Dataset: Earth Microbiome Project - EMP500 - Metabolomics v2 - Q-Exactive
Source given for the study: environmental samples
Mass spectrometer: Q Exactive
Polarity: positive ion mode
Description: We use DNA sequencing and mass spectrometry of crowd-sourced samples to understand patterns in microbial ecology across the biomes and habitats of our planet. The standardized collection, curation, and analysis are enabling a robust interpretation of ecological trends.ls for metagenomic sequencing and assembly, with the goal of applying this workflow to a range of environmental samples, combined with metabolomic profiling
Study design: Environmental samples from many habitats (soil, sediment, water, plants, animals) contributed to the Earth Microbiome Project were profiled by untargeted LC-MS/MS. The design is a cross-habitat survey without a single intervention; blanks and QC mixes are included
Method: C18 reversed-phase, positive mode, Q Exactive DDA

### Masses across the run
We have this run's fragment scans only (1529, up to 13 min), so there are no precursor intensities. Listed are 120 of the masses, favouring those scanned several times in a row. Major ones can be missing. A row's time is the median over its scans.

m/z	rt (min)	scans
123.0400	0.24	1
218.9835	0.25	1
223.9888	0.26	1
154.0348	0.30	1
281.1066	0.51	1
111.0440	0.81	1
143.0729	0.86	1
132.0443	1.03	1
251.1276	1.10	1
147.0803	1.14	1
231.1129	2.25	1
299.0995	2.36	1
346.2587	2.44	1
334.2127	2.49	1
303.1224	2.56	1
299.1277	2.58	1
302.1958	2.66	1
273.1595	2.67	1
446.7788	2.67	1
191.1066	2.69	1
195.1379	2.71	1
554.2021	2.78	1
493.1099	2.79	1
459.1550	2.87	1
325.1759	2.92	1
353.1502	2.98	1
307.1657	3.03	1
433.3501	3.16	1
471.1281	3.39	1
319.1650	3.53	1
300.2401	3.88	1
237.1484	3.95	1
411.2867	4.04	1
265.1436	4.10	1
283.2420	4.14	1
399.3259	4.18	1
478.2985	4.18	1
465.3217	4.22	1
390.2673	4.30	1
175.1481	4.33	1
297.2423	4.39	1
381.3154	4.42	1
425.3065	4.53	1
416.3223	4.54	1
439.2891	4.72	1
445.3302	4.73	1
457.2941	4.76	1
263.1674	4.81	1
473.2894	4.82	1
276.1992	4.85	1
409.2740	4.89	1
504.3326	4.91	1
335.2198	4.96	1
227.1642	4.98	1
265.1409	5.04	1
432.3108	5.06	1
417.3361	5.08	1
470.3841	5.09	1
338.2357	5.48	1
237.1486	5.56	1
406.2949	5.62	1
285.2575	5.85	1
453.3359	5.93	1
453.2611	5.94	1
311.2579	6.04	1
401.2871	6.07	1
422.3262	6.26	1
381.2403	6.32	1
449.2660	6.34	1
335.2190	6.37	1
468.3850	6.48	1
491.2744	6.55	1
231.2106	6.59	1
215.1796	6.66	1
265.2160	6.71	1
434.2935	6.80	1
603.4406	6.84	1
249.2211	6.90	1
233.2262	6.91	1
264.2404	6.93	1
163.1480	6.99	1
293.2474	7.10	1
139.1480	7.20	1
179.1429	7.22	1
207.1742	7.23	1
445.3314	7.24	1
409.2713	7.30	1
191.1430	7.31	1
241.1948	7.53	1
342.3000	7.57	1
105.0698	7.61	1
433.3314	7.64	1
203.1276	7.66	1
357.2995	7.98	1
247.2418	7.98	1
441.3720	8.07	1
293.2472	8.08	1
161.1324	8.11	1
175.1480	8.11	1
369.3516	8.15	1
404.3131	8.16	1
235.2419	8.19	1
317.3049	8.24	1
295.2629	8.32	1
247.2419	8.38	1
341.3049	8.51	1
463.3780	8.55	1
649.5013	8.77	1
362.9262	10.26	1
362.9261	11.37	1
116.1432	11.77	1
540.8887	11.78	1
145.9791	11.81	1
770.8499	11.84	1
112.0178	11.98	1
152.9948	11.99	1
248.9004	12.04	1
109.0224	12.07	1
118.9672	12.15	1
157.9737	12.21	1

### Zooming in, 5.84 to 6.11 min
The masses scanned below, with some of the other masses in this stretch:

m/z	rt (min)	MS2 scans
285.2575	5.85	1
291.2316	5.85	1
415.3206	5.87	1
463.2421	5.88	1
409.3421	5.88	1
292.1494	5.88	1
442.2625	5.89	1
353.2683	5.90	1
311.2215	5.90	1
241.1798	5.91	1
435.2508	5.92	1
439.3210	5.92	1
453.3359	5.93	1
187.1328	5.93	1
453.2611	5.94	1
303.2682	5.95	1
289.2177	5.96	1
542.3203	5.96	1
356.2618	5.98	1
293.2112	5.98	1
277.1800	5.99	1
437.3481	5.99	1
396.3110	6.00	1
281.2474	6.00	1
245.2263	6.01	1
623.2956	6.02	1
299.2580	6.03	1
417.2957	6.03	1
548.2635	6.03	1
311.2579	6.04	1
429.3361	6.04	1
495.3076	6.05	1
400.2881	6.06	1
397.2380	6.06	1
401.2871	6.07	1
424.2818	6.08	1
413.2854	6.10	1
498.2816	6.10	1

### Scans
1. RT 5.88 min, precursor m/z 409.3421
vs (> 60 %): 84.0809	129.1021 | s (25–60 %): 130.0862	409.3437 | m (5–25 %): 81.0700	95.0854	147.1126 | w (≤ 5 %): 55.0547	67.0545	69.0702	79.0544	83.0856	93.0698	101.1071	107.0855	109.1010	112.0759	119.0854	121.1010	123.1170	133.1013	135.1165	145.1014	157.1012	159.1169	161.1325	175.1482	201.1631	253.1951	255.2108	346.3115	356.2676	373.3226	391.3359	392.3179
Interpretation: Ion C24H45N2O3+, likely [M+H]+ of C24H44N2O3; structure open. Likely class: Carboxylic acids and derivatives.
Peak formulas, by exact mass:
- 67.0545 C5H7+
- 81.0700 C6H9+
- 84.0809 C5H10N+
- 95.0854 C7H11+
- 129.1021 C6H13N2O+
- 130.0862 C6H12NO2+
- 147.1126 C6H15N2O2+
- 409.3437 C24H45N2O3+ precursor

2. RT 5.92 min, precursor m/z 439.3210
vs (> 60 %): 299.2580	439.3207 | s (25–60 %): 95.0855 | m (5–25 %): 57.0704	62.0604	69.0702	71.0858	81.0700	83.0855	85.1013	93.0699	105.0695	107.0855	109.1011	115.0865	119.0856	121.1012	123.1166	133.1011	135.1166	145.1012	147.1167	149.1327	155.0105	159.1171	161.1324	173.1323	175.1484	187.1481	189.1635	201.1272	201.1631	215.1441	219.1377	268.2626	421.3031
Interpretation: Ion formula probably C29H43O3+.
Peak formulas, by exact mass:
- 57.0704 C4H9+
- 69.0702 C5H9+
- 71.0858 C5H11+
- 81.0700 C6H9+
- 83.0855 C6H11+
- 85.1013 C6H13+
- 93.0699 C7H9+
- 95.0855 C7H11+
- 105.0695 C8H9+
- 107.0855 C8H11+
- 109.1011 C8H13+
- 119.0856 C9H11+
- 123.1166 C9H15+
- 133.1011 C10H13+
- 145.1012 C11H13+
- 147.1167 C11H15+
- 149.1327 C11H17+
- 159.1171 C12H15+
- 161.1324 C12H17+
- 173.1323 C13H17+
- 175.1484 C13H19+
- 187.1481 C14H19+
- 189.1635 C14H21+
- 201.1272 C14H17O+
- 201.1631 C15H21+
- 219.1377 C14H19O2+
- 299.2580 C18H35O3+
- 439.3207 C29H43O3+ precursor

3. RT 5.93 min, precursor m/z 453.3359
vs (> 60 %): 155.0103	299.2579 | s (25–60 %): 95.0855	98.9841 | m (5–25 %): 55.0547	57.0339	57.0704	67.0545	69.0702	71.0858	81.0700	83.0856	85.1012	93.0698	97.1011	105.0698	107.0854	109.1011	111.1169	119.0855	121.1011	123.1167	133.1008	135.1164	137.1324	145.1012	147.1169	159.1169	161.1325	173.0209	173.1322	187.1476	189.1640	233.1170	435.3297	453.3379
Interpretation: Ion formula C30H45O3+; adduct and structure open.
Structure candidates for C30H46O4 [M+H-H2O]+, most likely first:
- enoxolone, CC1(C(=O)O)CCC2(C)CCC3(C)C(=CC(=O)C4C5(C)CCC(O)C(C)(C)C5CCC43C)C2C1 (0.11)
- other (0.89)
Peak formulas, by exact mass:
- 55.0547 C4H7+
- 57.0339 C3H5O+
- 57.0704 C4H9+
- 67.0545 C5H7+
- 69.0702 C5H9+
- 71.0858 C5H11+
- 81.0700 C6H9+
- 83.0856 C6H11+
- 85.1012 C6H13+
- 93.0698 C7H9+
- 95.0855 C7H11+
- 97.1011 C7H13+
- 105.0698 C8H9+
- 107.0854 C8H11+
- 109.1011 C8H13+
- 111.1169 C8H15+
- 119.0855 C9H11+
- 123.1167 C9H15+
- 133.1008 C10H13+
- 137.1324 C10H17+
- 145.1012 C11H13+
- 147.1169 C11H15+
- 159.1169 C12H15+
- 161.1325 C12H17+
- 173.1322 C13H17+
- 187.1476 C14H19+
- 189.1640 C14H21+
- 233.1170 C14H17O3+
- 299.2579 C18H35O3+
- 453.3379 C30H45O3+ precursor

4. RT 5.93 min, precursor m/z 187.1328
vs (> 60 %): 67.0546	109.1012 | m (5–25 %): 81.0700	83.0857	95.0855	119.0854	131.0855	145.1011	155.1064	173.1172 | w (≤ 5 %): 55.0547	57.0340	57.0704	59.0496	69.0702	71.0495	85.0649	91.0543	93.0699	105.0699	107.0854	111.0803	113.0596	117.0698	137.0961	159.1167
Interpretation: Ion C10H19O3+, likely [M+H]+ of C10H18O3; structure open.
Structure candidates for C10H18O3 [M+H]+, most likely first:
- Methyl 9-oxononanoate, COC(=O)CCCCCCCC=O (0.22)
- other (0.78)
Peak formulas, by exact mass:
- 59.0496 C3H7O+
- 67.0546 C5H7+
- 81.0700 C6H9+
- 83.0857 C6H11+
- 91.0543 C7H7+
- 95.0855 C7H11+
- 109.1012 C8H13+
- 119.0854 C9H11+
- 137.0961 C9H13O+
- 155.1064 C9H15O2+
- 173.1172 C9H17O3+

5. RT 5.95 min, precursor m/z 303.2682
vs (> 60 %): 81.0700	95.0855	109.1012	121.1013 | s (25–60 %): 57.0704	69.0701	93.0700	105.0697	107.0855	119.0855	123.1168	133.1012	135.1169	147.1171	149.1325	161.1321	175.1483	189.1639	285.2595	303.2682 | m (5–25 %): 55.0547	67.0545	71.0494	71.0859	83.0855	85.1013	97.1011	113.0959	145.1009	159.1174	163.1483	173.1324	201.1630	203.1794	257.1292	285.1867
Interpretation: Ion formula C21H35O+; adduct and structure open.
Peak formulas, by exact mass:
- 55.0547 C4H7+
- 57.0704 C4H9+
- 67.0545 C5H7+
- 69.0701 C5H9+
- 71.0494 C4H7O+
- 71.0859 C5H11+
- 81.0700 C6H9+
- 83.0855 C6H11+
- 85.1013 C6H13+
- 93.0700 C7H9+
- 95.0855 C7H11+
- 97.1011 C7H13+
- 105.0697 C8H9+
- 107.0855 C8H11+
- 109.1012 C8H13+
- 113.0959 C7H13O+
- 119.0855 C9H11+
- 123.1168 C9H15+
- 133.1012 C10H13+
- 145.1009 C11H13+
- 147.1171 C11H15+
- 149.1325 C11H17+
- 159.1174 C12H15+
- 161.1321 C12H17+
- 163.1483 C12H19+
- 173.1324 C13H17+
- 175.1483 C13H19+
- 189.1639 C14H21+
- 201.1630 C15H21+
- 203.1794 C15H23+
- 303.2682 C21H35O+ precursor

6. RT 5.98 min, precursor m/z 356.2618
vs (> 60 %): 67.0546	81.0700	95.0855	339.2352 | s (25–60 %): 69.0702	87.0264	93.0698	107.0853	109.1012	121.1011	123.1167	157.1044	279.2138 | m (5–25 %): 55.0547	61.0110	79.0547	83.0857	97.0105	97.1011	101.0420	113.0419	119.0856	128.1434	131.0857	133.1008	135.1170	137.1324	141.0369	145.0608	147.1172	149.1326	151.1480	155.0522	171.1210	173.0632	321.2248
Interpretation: Ion C20H38NO2S+; neutral C20H37NO2S, RDBE 3; structure open.
Peak formulas, by exact mass:
- 55.0547 C4H7+
- 61.0110 C2H5S+
- 67.0546 C5H7+
- 69.0702 C5H9+
- 79.0547 C6H7+
- 81.0700 C6H9+
- 83.0857 C6H11+
- 87.0264 C4H7S+
- 93.0698 C7H9+
- 95.0855 C7H11+
- 97.0105 C5H5S+
- 97.1011 C7H13+
- 101.0420 C5H9S+
- 107.0853 C8H11+
- 109.1012 C8H13+
- 113.0419 C6H9S+
- 119.0856 C9H11+
- 123.1167 C9H15+
- 128.1434 C8H18N+
- 131.0857 C10H11+
- 133.1008 C10H13+
- 137.1324 C10H17+
- 141.0369 C7H9OS+
- 147.1172 C11H15+
- 149.1326 C11H17+
- 151.1480 C11H19+
- 155.0522 C8H11OS+
- 157.1044 C9H17S+
- 171.1210 C10H19S+
- 173.0632 C8H13O2S+
- 279.2138 C18H31S+
- 321.2248 C20H33OS+
- 339.2352 C20H35O2S+

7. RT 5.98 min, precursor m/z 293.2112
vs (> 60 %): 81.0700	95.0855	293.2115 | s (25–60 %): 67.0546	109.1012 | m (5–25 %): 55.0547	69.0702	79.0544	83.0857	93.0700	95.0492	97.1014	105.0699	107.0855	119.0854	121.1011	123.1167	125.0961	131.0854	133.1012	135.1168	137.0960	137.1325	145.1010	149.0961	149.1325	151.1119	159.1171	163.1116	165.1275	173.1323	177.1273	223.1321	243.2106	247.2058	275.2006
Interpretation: Ion formula C18H29O3+; adduct and structure open. Likely class: Fatty Acyls.
Peak formulas, by exact mass:
- 55.0547 C4H7+
- 67.0546 C5H7+
- 69.0702 C5H9+
- 79.0544 C6H7+
- 81.0700 C6H9+
- 83.0857 C6H11+
- 93.0700 C7H9+
- 95.0492 C6H7O+
- 95.0855 C7H11+
- 97.1014 C7H13+
- 105.0699 C8H9+
- 107.0855 C8H11+
- 109.1012 C8H13+
- 119.0854 C9H11+
- 123.1167 C9H15+
- 125.0961 C8H13O+
- 131.0854 C10H11+
- 133.1012 C10H13+
- 137.0960 C9H13O+
- 137.1325 C10H17+
- 145.1010 C11H13+
- 149.0961 C10H13O+
- 149.1325 C11H17+
- 151.1119 C10H15O+
- 159.1171 C12H15+
- 163.1116 C11H15O+
- 165.1275 C11H17O+
- 173.1323 C13H17+
- 177.1273 C12H17O+
- 223.1321 C13H19O3+
- 247.2058 C17H27O+
- 275.2006 C18H27O2+
- 293.2115 C18H29O3+ precursor

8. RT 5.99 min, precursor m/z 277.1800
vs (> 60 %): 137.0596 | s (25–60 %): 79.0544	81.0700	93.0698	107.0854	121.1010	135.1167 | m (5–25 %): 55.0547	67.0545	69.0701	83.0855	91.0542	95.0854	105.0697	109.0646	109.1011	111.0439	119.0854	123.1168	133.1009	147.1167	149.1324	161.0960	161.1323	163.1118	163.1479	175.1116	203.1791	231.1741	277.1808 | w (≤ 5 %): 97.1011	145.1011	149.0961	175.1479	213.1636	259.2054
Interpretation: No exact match. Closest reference: FA 18:4;O ([M+H-H2O]+ 275.2006), shifted by +1.9793 (+O -CH2). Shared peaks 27, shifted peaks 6. Ion formula C17H25O3+. The formula is firmer than the structure.
Peak formulas, by exact mass:
- 55.0547 C4H7+
- 67.0545 C5H7+
- 69.0701 C5H9+
- 79.0544 C6H7+
- 81.0700 C6H9+
- 83.0855 C6H11+
- 91.0542 C7H7+
- 93.0698 C7H9+
- 95.0854 C7H11+
- 97.1011 C7H13+
- 105.0697 C8H9+
- 107.0854 C8H11+
- 109.0646 C7H9O+
- 109.1011 C8H13+
- 111.0439 C6H7O2+
- 119.0854 C9H11+
- 123.1168 C9H15+
- 133.1009 C10H13+
- 137.0596 C8H9O2+
- 145.1011 C11H13+
- 147.1167 C11H15+
- 149.0961 C10H13O+
- 161.0960 C11H13O+
- 161.1323 C12H17+
- 163.1118 C11H15O+
- 175.1116 C12H15O+
- 231.1741 C16H23O+
- 277.1808 C17H25O3+ precursor

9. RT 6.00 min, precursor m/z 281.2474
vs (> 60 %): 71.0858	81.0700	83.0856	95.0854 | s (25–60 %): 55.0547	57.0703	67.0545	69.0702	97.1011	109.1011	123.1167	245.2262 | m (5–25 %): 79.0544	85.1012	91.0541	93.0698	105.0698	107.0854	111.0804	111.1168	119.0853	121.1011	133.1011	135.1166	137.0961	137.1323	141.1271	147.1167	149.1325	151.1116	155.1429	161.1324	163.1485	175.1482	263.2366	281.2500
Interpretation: Ion formula C18H33O2+; adduct and structure open. Likely class: Fatty Acyls.
Peak formulas, by exact mass:
- 55.0547 C4H7+
- 57.0703 C4H9+
- 67.0545 C5H7+
- 69.0702 C5H9+
- 71.0858 C5H11+
- 79.0544 C6H7+
- 81.0700 C6H9+
- 83.0856 C6H11+
- 85.1012 C6H13+
- 91.0541 C7H7+
- 93.0698 C7H9+
- 95.0854 C7H11+
- 97.1011 C7H13+
- 105.0698 C8H9+
- 107.0854 C8H11+
- 109.1011 C8H13+
- 111.0804 C7H11O+
- 111.1168 C8H15+
- 119.0853 C9H11+
- 123.1167 C9H15+
- 133.1011 C10H13+
- 137.0961 C9H13O+
- 137.1323 C10H17+
- 141.1271 C9H17O+
- 147.1167 C11H15+
- 149.1325 C11H17+
- 151.1116 C10H15O+
- 155.1429 C10H19O+
- 163.1485 C12H19+
- 245.2262 C18H29+
- 263.2366 C18H31O+
- 281.2500 C18H33O2+ precursor

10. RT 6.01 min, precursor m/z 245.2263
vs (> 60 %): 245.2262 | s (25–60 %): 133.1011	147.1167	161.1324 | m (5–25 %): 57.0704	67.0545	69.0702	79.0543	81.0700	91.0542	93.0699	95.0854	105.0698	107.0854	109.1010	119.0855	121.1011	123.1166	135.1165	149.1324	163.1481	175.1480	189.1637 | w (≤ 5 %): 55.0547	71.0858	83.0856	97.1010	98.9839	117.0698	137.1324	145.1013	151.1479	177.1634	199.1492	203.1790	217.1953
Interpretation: Ion formula C18H29+; adduct and structure open.
Peak formulas, by exact mass:
- 55.0547 C4H7+
- 57.0704 C4H9+
- 67.0545 C5H7+
- 69.0702 C5H9+
- 71.0858 C5H11+
- 79.0543 C6H7+
- 81.0700 C6H9+
- 83.0856 C6H11+
- 91.0542 C7H7+
- 93.0699 C7H9+
- 95.0854 C7H11+
- 105.0698 C8H9+
- 107.0854 C8H11+
- 109.1010 C8H13+
- 117.0698 C9H9+
- 119.0855 C9H11+
- 123.1166 C9H15+
- 133.1011 C10H13+
- 137.1324 C10H17+
- 145.1013 C11H13+
- 147.1167 C11H15+
- 149.1324 C11H17+
- 151.1479 C11H19+
- 161.1324 C12H17+
- 163.1481 C12H19+
- 175.1480 C13H19+
- 177.1634 C13H21+
- 189.1637 C14H21+
- 203.1790 C15H23+
- 217.1953 C16H25+
- 245.2262 C18H29+ precursor

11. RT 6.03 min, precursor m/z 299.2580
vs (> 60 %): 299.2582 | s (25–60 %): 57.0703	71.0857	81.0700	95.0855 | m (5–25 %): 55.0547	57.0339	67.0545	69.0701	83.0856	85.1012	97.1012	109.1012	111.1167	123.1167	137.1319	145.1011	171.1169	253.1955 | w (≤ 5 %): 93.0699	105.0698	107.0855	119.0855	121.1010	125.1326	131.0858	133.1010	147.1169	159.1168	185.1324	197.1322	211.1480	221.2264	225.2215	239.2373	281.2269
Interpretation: Ion formula C18H35O3+; adduct and structure open. Likely class: Glycerolipids.
Peak formulas, by exact mass:
- 55.0547 C4H7+
- 57.0339 C3H5O+
- 57.0703 C4H9+
- 67.0545 C5H7+
- 69.0701 C5H9+
- 71.0857 C5H11+
- 81.0700 C6H9+
- 83.0856 C6H11+
- 85.1012 C6H13+
- 93.0699 C7H9+
- 95.0855 C7H11+
- 97.1012 C7H13+
- 105.0698 C8H9+
- 107.0855 C8H11+
- 109.1012 C8H13+
- 111.1167 C8H15+
- 119.0855 C9H11+
- 123.1167 C9H15+
- 125.1326 C9H17+
- 131.0858 C10H11+
- 133.1010 C10H13+
- 137.1319 C10H17+
- 145.1011 C11H13+
- 147.1169 C11H15+
- 159.1168 C12H15+
- 221.2264 C16H29+
- 225.2215 C15H29O+
- 239.2373 C16H31O+
- 299.2582 C18H35O3+ precursor

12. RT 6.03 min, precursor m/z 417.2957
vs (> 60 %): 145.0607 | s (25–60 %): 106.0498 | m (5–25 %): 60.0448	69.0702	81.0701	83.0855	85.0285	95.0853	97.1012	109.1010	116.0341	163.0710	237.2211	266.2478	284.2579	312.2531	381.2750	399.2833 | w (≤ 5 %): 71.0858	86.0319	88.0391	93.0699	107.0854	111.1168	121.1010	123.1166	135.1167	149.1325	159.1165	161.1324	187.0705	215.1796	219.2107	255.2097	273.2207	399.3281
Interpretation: Ion C21H41N2O6+, likely [M+H]+ of C21H40N2O6; structure open. Likely class: Carboxylic acids and derivatives.
Structure candidates for C21H40N2O6 [M+H]+, most likely first:
- CCCCCCCCCCCCCC(O)CC(=O)NCC(=O)NC(CO)C(=O)O (in silico) (0.15)
- CC(C)CCCCCCCCCCC(O)CC(=O)NCC(=O)NC(CO)C(=O)O (in silico) (0.06)
- other (0.79)
Peak formulas, by exact mass:
- 60.0448 C2H6NO+
- 69.0702 C5H9+
- 81.0701 C6H9+
- 83.0855 C6H11+
- 85.0285 C4H5O2+
- 95.0853 C7H11+
- 97.1012 C7H13+
- 106.0498 C3H8NO3+
- 109.1010 C8H13+
- 116.0341 C4H6NO3+
- 145.0607 C5H9N2O3+
- 163.0710 C5H11N2O4+
- 187.0705 C7H11N2O4+
- 237.2211 C16H29O+
- 255.2097 C19H27+
- 266.2478 C17H32NO+
- 273.2207 C19H29O+
- 284.2579 C17H34NO2+
- 312.2531 C18H34NO3+
- 381.2750 C21H37N2O4+

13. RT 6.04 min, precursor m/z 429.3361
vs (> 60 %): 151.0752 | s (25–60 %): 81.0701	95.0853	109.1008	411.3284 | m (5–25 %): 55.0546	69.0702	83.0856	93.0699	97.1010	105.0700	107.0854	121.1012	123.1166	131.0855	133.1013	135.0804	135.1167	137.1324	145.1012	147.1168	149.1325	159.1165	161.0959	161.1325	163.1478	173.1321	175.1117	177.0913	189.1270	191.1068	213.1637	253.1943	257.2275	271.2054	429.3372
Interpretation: Ion formula C28H45O3+; adduct and structure open. Likely class: Steroids and steroid derivatives.
Peak formulas, by exact mass:
- 55.0546 C4H7+
- 69.0702 C5H9+
- 81.0701 C6H9+
- 83.0856 C6H11+
- 93.0699 C7H9+
- 95.0853 C7H11+
- 97.1010 C7H13+
- 105.0700 C8H9+
- 107.0854 C8H11+
- 109.1008 C8H13+
- 123.1166 C9H15+
- 131.0855 C10H11+
- 133.1013 C10H13+
- 135.0804 C9H11O+
- 137.1324 C10H17+
- 145.1012 C11H13+
- 147.1168 C11H15+
- 149.1325 C11H17+
- 151.0752 C9H11O2+
- 159.1165 C12H15+
- 161.0959 C11H13O+
- 161.1325 C12H17+
- 163.1478 C12H19+
- 173.1321 C13H17+
- 175.1117 C12H15O+
- 177.0913 C11H13O2+
- 189.1270 C13H17O+
- 191.1068 C12H15O2+
- 213.1637 C16H21+
- 253.1943 C19H25+
- 271.2054 C19H27O+
- 429.3372 C28H45O3+ precursor

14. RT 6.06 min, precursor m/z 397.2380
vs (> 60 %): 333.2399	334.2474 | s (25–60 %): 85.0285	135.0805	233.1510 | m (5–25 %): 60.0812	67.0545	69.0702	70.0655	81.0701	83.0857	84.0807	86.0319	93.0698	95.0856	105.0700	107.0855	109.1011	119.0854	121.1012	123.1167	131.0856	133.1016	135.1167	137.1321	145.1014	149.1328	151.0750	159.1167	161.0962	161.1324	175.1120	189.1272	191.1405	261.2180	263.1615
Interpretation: Fragments with one fitting formula: 161.1324 C12H17+, 159.1167 C12H15+, 149.1328 C11H17+, 145.1014 C11H13+, 137.1321 C10H17+, 135.0805 C9H11O+, 133.1016 C10H13+, 131.0856 C10H11+, 123.1167 C9H15+, 119.0854 C9H11+, 109.1011 C8H13+, 107.0855 C8H11+, 105.0700 C8H9+, 95.0856 C7H11+, 93.0698 C7H9+, 85.0285 C4H5O2+, 84.0807 C5H10N+, 83.0857 C6H11+, 81.0701 C6H9+, 70.0655 C4H8N+, 69.0702 C5H9+, 67.0545 C5H7+, 60.0812 C3H10N+.

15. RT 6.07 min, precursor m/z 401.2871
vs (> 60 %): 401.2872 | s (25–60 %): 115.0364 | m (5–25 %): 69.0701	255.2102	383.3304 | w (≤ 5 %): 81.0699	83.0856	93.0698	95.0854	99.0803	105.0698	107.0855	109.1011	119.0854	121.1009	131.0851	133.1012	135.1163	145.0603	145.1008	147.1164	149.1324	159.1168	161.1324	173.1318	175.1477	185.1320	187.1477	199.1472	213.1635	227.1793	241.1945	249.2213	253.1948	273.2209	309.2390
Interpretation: Ion C20H42NaO6+, likely [M+Na]+ of C20H42O6; structure open. A better scan would help confirm this.
Peak formulas, by exact mass:
- 69.0701 C5H9+
- 81.0699 C6H9+
- 83.0856 C6H11+
- 93.0698 C7H9+
- 95.0854 C7H11+
- 105.0698 C8H9+
- 107.0855 C8H11+
- 109.1011 C8H13+
- 115.0364 C3H8NaO3+
- 131.0851 C10H11+
- 133.1012 C10H13+
- 145.1008 C11H13+
- 147.1164 C11H15+
- 149.1324 C11H17+
- 159.1168 C12H15+
- 161.1324 C12H17+
- 173.1318 C13H17+
- 185.1320 C14H17+
- 187.1477 C14H19+
- 213.1635 C16H21+
- 249.2213 C17H29O+
- 273.2209 C19H29O+
- 309.2390 C17H34NaO3+
- 401.2872 C20H42NaO6+ precursor

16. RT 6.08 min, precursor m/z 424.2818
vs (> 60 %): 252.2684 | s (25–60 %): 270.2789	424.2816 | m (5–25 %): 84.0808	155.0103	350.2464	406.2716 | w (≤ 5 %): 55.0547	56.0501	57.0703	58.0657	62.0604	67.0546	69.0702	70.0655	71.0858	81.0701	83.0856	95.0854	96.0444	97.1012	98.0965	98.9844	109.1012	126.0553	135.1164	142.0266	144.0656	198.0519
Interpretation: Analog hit: LPE O-16:1 | [M+H]+ | delta -14.0157 | -CH2. (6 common, 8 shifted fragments) Likely C20H42NO6P, observed as [M+H]+. Most simply one CH2 fewer (demethylated form or lower homolog), position undetermined.
Peak formulas, by exact mass:
- 67.0546 C5H7+
- 69.0702 C5H9+
- 70.0655 C4H8N+
- 71.0858 C5H11+
- 81.0701 C6H9+
- 83.0856 C6H11+
- 84.0808 C5H10N+
- 95.0854 C7H11+
- 97.1012 C7H13+
- 98.0965 C6H12N+
- 98.9844 H4O4P+
- 142.0266 C2H9NO4P+
- 155.0103 C3H8O5P+
- 198.0519 C5H13NO5P+
- 252.2684 C17H34N+
- 270.2789 C17H36NO+
- 350.2464 C17H37NO4P+
- 406.2716 C20H41NO5P+
- 424.2816 C20H43NO6P+ precursor

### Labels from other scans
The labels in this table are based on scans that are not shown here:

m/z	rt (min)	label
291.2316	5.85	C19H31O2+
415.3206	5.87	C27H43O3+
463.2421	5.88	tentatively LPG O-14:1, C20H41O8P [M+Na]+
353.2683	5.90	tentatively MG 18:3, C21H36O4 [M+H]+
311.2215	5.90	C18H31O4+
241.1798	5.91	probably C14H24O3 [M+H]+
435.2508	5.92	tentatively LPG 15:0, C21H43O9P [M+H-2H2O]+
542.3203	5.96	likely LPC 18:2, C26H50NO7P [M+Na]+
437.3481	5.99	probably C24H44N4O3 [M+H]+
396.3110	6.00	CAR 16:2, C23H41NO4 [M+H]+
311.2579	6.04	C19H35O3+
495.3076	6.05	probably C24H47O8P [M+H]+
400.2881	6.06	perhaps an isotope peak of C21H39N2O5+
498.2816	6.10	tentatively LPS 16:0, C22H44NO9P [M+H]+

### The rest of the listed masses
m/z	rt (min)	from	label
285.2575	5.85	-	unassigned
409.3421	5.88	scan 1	probably C24H44N2O3 [M+H]+
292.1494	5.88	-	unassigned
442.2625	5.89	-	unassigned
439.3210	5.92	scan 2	tentatively C29H43O3+
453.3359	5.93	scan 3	C30H45O3+
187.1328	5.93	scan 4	probably C10H18O3 [M+H]+
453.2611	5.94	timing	probably [M+H-H2O]+ of the molecule that gives 435.2508 (tentatively LPG 15:0)
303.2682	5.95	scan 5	C21H35O+
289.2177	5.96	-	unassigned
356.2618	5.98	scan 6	C20H38NO2S+
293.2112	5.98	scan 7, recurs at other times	C18H29O3+ (perhaps background, or a peak's tail)
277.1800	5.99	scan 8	C17H25O3+
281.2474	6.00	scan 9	C18H33O2+
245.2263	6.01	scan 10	C18H29+
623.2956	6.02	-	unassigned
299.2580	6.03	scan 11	C18H35O3+
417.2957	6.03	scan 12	probably C21H40N2O6 [M+H]+
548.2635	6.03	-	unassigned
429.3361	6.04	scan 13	C28H45O3+
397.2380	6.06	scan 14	unassigned
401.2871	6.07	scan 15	probably C20H42O6 [M+Na]+
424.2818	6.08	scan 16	probably C20H42NO6P [M+H]+
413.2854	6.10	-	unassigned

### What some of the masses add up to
- At 5.92 min, 2 masses probably come from one molecule, tentatively LPG 15:0 (C21H43O9P): 435.2508 [M+H-2H2O]+ and 453.2611 [M+H-H2O]+.